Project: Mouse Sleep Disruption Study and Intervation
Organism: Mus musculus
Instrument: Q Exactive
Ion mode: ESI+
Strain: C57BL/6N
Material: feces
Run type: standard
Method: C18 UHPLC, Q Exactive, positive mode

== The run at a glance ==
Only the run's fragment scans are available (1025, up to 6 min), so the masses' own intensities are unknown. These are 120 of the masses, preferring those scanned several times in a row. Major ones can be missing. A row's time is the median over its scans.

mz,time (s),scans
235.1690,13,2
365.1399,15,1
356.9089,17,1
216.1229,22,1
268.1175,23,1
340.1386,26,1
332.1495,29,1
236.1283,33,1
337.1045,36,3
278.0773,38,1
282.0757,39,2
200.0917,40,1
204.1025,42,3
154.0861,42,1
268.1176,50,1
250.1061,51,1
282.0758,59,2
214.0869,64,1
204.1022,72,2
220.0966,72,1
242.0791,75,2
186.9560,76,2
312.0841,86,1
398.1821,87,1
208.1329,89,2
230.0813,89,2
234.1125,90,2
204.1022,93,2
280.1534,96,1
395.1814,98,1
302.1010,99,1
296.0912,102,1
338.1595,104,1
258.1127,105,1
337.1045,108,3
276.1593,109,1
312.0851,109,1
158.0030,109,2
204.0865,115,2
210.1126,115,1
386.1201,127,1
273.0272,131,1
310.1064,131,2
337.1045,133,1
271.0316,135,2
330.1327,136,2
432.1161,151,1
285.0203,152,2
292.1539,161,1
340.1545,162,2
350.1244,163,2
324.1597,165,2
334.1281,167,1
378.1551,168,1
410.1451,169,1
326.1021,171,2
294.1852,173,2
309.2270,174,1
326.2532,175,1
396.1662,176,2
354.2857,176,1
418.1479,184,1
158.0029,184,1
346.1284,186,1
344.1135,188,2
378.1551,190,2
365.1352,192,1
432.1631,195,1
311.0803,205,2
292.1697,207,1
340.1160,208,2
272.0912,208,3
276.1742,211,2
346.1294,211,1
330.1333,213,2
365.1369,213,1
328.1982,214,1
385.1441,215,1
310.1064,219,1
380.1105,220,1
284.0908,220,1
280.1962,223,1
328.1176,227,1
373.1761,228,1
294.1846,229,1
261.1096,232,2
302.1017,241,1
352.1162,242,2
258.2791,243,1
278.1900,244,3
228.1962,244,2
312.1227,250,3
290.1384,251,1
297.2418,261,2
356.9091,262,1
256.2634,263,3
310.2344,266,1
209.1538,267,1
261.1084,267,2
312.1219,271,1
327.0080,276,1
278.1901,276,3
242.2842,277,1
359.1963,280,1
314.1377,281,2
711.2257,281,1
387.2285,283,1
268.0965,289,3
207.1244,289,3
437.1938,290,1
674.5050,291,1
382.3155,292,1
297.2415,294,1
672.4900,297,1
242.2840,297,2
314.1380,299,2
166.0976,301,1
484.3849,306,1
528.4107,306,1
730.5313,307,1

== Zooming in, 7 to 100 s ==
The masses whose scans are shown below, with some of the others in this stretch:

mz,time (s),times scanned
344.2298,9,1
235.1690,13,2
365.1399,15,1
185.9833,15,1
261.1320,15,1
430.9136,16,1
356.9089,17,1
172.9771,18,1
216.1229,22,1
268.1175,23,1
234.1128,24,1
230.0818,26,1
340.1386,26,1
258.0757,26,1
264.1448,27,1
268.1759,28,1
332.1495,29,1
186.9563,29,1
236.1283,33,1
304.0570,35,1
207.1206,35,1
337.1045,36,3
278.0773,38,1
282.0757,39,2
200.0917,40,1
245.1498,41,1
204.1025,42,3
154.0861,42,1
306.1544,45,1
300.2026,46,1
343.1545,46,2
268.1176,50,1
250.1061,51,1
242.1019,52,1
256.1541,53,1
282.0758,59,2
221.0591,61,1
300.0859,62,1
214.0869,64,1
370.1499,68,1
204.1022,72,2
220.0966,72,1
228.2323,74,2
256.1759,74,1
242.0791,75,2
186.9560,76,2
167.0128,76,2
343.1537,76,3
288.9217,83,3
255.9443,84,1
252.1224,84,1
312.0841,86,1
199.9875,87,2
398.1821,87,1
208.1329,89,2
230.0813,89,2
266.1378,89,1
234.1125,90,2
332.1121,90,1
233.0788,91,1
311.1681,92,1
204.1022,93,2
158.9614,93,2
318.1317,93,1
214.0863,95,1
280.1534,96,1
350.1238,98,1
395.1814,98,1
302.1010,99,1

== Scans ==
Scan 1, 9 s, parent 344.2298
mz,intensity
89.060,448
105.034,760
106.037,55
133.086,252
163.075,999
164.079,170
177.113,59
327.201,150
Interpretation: Fragment formulas: 327.201 C14H31O8+, 177.113 C8H17O4+, 163.075 C10H11O2+, 133.086 C6H13O3+, 105.034 C7H5O+, 89.060 C4H9O2+. Likely heptaethylene glycol, OCCOCCOCCOCCOCCOCCOCCO (C14H30O8, [M+NH4]+).
Structure candidates for C14H30O8 [M+NH4]+, most likely first:
- heptaethylene glycol, OCCOCCOCCOCCOCCOCCOCCO (0.89)
- something else (0.11)

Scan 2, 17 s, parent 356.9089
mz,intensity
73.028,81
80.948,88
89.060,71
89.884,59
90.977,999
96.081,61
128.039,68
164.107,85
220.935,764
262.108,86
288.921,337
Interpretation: Fragments with one fitting formula: 96.081 C6H10N+, 89.060 C4H9O2+, 73.028 C3H5O2+.

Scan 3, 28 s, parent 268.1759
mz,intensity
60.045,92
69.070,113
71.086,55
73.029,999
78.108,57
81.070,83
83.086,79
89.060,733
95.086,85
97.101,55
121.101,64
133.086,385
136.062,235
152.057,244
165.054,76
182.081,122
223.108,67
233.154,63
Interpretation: Best ion formula, uncertain: C11H26NO6+. A better scan would help confirm this.
Structure candidates for C11H22O6 [M+NH4]+, most likely first:
- 3-[2-[2-[2-(2-hydroxyethoxy)ethoxy]ethoxy]ethoxy]propanal, O=CCCOCCOCCOCCOCCO (0.21)
- CCOCCOCCOCCOCCOC=O (in silico) (0.05)
- 2-[2-[2-[2-(oxiran-2-ylmethoxy)ethoxy]ethoxy]ethoxy]ethanol, OCCOCCOCCOCCOCC1CO1 (0.03)
- something else (0.71)

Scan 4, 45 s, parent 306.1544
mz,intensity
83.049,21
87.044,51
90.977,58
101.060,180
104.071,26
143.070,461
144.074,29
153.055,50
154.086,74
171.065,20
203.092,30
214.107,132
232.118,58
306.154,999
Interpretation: Formula candidates: C13H24NO7+, score 0.89. Under C13H24NO7+: assigned product ions: 232.118 C10H18NO5+, 214.107 C10H16NO4+, 154.086 C8H12NO2+, 143.070 C7H11O3+, 101.060 C5H9O2+, 87.044 C4H7O2+.

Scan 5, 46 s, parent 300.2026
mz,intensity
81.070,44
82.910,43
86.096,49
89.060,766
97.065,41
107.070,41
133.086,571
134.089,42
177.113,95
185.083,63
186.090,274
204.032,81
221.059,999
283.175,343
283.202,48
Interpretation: Assigned ions: 283.175 C12H27O7+, 133.086 C6H13O3+, 89.060 C4H9O2+, 81.070 C6H9+. Composition C12H30NO7+; not identified further.

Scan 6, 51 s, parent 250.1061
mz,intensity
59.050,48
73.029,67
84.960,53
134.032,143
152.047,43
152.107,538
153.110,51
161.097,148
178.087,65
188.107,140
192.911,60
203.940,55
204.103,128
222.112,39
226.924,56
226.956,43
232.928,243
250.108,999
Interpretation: Fragments with one fitting formula: 152.107 C9H14NO+, 73.029 C3H5O2+, 59.050 C3H7O+.

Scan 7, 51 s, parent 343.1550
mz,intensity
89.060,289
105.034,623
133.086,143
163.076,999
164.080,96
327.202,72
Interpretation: Fragment formulas: 163.076 C10H11O2+, 105.034 C7H5O+. Tentatively Di(propylene glycol) dibenzoate, CC(COCC(C)OC(=O)c1ccccc1)OC(=O)c1ccccc1 (C20H22O5, [M+H]+). Likely class: Benzene and substituted derivatives.
Structure candidates for C20H22O5 [M+H]+, most likely first:
- Di(propylene glycol) dibenzoate, CC(COCC(C)OC(=O)c1ccccc1)OC(=O)c1ccccc1 (0.59)
- 2-(2-benzoyloxypropoxy)propyl benzoate, CC(COC(=O)c1ccccc1)OCC(C)OC(=O)c1ccccc1 (0.11)
- 3-(3-benzoyloxypropoxy)propyl benzoate, O=C(OCCCOCCCOC(=O)c1ccccc1)c1ccccc1 (0.10)
- 2-(1-benzoyloxypropan-2-yloxy)propyl benzoate, CC(COC(=O)c1ccccc1)OC(C)COC(=O)c1ccccc1 (0.09)
- something else (0.11)

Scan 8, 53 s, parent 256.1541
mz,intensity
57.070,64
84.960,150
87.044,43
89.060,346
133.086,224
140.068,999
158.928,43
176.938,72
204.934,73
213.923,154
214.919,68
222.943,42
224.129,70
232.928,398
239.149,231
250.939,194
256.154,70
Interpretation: Best ion formula, uncertain: C13H22NO4+. The call may need more than this one scan. Some main peaks are unassigned, so the spectrum may be mixed.

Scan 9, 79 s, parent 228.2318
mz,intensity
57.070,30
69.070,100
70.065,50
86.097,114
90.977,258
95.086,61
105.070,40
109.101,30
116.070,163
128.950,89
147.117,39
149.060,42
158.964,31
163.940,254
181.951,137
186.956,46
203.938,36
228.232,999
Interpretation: Best ion formula, uncertain: C14H30NO+. A better scan would help confirm this.

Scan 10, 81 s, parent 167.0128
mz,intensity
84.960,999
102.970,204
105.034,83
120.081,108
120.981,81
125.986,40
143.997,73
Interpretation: Reads as inorganic or metal-containing ion.

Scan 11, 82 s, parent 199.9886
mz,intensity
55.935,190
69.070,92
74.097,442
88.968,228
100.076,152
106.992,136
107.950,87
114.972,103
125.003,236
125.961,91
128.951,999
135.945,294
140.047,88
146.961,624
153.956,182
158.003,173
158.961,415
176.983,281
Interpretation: Reads as inorganic or metal-containing ion.

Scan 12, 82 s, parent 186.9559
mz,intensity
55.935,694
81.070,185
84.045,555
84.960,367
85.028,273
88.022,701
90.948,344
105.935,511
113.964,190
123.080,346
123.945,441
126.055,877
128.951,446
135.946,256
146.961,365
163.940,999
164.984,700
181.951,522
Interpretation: Reads as inorganic or metal-containing ion.

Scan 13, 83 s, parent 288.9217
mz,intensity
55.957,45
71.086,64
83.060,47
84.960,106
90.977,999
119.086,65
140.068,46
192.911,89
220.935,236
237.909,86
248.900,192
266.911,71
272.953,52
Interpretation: Reads as inorganic or metal-containing ion.

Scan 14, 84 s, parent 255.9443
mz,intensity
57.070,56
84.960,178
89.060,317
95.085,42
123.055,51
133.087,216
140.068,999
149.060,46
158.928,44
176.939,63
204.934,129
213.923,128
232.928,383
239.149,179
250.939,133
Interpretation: Reads as inorganic or metal-containing ion.

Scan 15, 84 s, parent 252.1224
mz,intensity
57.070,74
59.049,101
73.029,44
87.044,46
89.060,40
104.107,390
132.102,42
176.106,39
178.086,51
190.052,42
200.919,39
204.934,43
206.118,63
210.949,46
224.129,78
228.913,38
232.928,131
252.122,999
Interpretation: Peaks explained: 224.129 C12H18NO3+, 206.118 C12H16NO2+, 178.086 C10H12NO2+, 104.107 C5H14NO+, 59.049 C3H7O+, 57.070 C4H9+. Ion C13H18NO4+, likely [M+H]+ of C13H17NO4; structure open.

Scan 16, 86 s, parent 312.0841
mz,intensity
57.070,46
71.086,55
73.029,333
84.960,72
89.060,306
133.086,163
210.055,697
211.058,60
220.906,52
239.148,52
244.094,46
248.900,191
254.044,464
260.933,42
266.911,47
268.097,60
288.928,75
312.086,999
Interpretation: Composition C12H15N4O4S+; not identified further. What was isolated is the M+1 isotope of that ion.

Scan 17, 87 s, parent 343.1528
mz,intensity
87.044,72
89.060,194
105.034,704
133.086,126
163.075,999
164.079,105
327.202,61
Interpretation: Assigned ions: 163.075 C10H11O2+, 105.034 C7H5O+, 87.044 C4H7O2+. Tentatively Di(propylene glycol) dibenzoate, CC(COCC(C)OC(=O)c1ccccc1)OC(=O)c1ccccc1 (C20H22O5, [M+H]+). Likely class: Benzene and substituted derivatives.
Structure candidates for C20H22O5 [M+H]+, most likely first:
- Di(propylene glycol) dibenzoate, CC(COCC(C)OC(=O)c1ccccc1)OC(=O)c1ccccc1 (0.59)
- 2-(2-benzoyloxypropoxy)propyl benzoate, CC(COC(=O)c1ccccc1)OCC(C)OC(=O)c1ccccc1 (0.11)
- 3-(3-benzoyloxypropoxy)propyl benzoate, O=C(OCCCOCCCOC(=O)c1ccccc1)c1ccccc1 (0.10)
- 2-(1-benzoyloxypropan-2-yloxy)propyl benzoate, CC(COC(=O)c1ccccc1)OC(C)COC(=O)c1ccccc1 (0.09)
- something else (0.11)

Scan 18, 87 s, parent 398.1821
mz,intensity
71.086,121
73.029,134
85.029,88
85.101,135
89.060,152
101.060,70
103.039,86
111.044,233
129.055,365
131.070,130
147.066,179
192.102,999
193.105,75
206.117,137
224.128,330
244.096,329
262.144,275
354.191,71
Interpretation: Best ion formula, uncertain: C19H28NO8+. A better scan would help confirm this.

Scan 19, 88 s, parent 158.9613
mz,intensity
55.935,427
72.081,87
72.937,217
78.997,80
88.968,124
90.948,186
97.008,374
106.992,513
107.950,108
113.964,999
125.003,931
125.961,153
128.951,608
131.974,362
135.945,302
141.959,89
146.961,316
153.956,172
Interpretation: Reads as salt cluster ion.

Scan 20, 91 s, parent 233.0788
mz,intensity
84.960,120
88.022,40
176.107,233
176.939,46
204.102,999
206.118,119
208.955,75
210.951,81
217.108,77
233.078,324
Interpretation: Best ion formula, uncertain: C11H14NaO4+. This ion alone may not settle the call. Some main peaks are unassigned, so the spectrum may be mixed.

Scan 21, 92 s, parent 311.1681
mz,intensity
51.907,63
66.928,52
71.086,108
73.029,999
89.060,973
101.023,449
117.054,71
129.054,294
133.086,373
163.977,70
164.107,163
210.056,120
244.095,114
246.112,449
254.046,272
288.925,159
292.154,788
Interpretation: Peaks explained: 133.086 C6H13O3+, 101.023 C4H5O3+, 89.060 C4H9O2+, 73.029 C3H5O2+. Best ion formula, uncertain: C13H27O8+.

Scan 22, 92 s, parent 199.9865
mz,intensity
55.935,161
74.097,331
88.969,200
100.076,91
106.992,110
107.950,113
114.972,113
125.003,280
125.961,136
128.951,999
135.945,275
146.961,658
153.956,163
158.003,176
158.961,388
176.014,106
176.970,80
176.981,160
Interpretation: Reads as inorganic or metal-containing ion.

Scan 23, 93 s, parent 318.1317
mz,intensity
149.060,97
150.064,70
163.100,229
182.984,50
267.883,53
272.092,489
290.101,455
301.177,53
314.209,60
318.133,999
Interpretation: Best ion formula, uncertain: C17H20NO5+. A better scan would help confirm this.

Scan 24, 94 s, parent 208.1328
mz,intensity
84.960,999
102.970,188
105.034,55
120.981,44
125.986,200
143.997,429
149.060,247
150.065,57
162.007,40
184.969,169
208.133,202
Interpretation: Fragments: 149.060 C9H9O2+, 105.034 C7H5O+. Best ion formula, uncertain: C12H18NO2+. Some main peaks are unassigned, so the spectrum may be mixed.

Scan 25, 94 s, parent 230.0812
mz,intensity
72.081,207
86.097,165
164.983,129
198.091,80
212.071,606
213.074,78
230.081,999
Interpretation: Best ion formula, uncertain: C13H12NO3+.

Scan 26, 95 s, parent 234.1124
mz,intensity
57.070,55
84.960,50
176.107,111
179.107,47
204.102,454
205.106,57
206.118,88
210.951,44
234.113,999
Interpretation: Peaks explained: 206.118 C12H16NO2+, 204.102 C12H14NO2+, 176.107 C11H14NO+. Ion C13H16NO3+, likely [M+H]+ of C13H15NO3; structure open.

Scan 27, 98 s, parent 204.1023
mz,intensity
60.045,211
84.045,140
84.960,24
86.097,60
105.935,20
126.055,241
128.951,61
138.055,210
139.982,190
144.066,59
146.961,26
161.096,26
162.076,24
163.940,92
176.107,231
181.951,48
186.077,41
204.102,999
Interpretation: Best ion formula, uncertain: C12H14NO2+. The call may need more than this one scan.

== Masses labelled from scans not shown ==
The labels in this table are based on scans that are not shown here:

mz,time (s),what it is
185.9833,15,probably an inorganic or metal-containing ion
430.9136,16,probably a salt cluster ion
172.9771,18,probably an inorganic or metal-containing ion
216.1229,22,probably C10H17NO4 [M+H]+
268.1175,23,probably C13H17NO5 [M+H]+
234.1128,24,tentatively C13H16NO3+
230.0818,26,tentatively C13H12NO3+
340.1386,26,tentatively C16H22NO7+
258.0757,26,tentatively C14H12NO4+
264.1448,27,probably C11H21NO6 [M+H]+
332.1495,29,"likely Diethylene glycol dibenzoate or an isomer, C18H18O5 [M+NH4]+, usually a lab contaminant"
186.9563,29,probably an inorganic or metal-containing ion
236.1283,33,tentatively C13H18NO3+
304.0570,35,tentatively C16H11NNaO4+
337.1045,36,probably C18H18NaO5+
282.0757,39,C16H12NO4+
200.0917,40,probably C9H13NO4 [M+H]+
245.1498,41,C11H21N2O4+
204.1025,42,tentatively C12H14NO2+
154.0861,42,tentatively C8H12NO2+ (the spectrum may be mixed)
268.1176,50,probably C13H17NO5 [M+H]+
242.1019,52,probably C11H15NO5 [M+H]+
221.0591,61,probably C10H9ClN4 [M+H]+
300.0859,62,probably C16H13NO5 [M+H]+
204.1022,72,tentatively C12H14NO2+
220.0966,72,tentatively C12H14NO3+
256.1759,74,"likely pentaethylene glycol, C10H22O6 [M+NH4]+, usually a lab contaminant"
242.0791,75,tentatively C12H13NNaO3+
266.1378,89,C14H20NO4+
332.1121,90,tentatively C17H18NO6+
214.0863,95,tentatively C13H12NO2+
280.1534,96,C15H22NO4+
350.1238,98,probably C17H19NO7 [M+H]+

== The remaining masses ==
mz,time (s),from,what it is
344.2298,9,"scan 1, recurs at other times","likely heptaethylene glycol, C14H30O8 [M+NH4]+, usually a lab contaminant (perhaps background, or a peak's tail)"
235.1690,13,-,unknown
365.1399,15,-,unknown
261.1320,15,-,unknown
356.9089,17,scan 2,unknown
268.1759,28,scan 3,tentatively C11H26NO6+
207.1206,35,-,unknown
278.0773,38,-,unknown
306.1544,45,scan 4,unknown
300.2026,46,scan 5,C12H30NO7+
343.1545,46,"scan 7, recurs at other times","tentatively Di(propylene glycol) dibenzoate, C20H22O5 [M+H]+, usually a lab contaminant (perhaps background, or a peak's tail)"
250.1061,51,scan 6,unknown
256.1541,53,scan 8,tentatively C13H22NO4+ (the spectrum may be mixed)
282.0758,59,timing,probably [M+H-H2O]+ of the molecule that gives 300.0859 (C16H13NO5)
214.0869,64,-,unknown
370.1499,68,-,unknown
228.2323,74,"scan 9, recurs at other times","tentatively C14H30NO+ (perhaps background, or a peak's tail)"
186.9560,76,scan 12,probably an inorganic or metal-containing ion
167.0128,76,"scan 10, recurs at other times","probably an inorganic or metal-containing ion (perhaps background, or a peak's tail)"
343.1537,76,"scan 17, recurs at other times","tentatively Di(propylene glycol) dibenzoate, C20H22O5 [M+H]+, usually a lab contaminant (perhaps background, or a peak's tail)"
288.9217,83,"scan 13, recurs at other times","probably an inorganic or metal-containing ion (perhaps background, or a peak's tail)"
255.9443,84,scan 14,probably an inorganic or metal-containing ion
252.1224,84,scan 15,probably C13H17NO4 [M+H]+
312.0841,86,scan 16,perhaps an isotope peak of C12H15N4O4S+
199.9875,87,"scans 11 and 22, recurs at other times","probably an inorganic or metal-containing ion (perhaps background, or a peak's tail)"
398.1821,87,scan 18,tentatively C19H28NO8+
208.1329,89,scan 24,tentatively C12H18NO2+ (the spectrum may be mixed)
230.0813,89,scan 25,tentatively C13H12NO3+
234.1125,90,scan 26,probably C13H15NO3 [M+H]+
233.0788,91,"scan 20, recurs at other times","tentatively C11H14NaO4+ (the spectrum may be mixed) (perhaps background, or a peak's tail)"
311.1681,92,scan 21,tentatively C13H27O8+
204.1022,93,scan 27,tentatively C12H14NO2+
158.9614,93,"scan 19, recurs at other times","probably a salt cluster ion (perhaps background, or a peak's tail)"
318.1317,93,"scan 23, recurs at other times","tentatively C17H20NO5+ (perhaps background, or a peak's tail)"
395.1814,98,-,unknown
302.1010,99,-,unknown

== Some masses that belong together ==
- At 62 s, 2 masses probably come from one molecule, C16H13NO5: 300.0859 [M+H]+ and 282.0758 [M+H-H2O]+.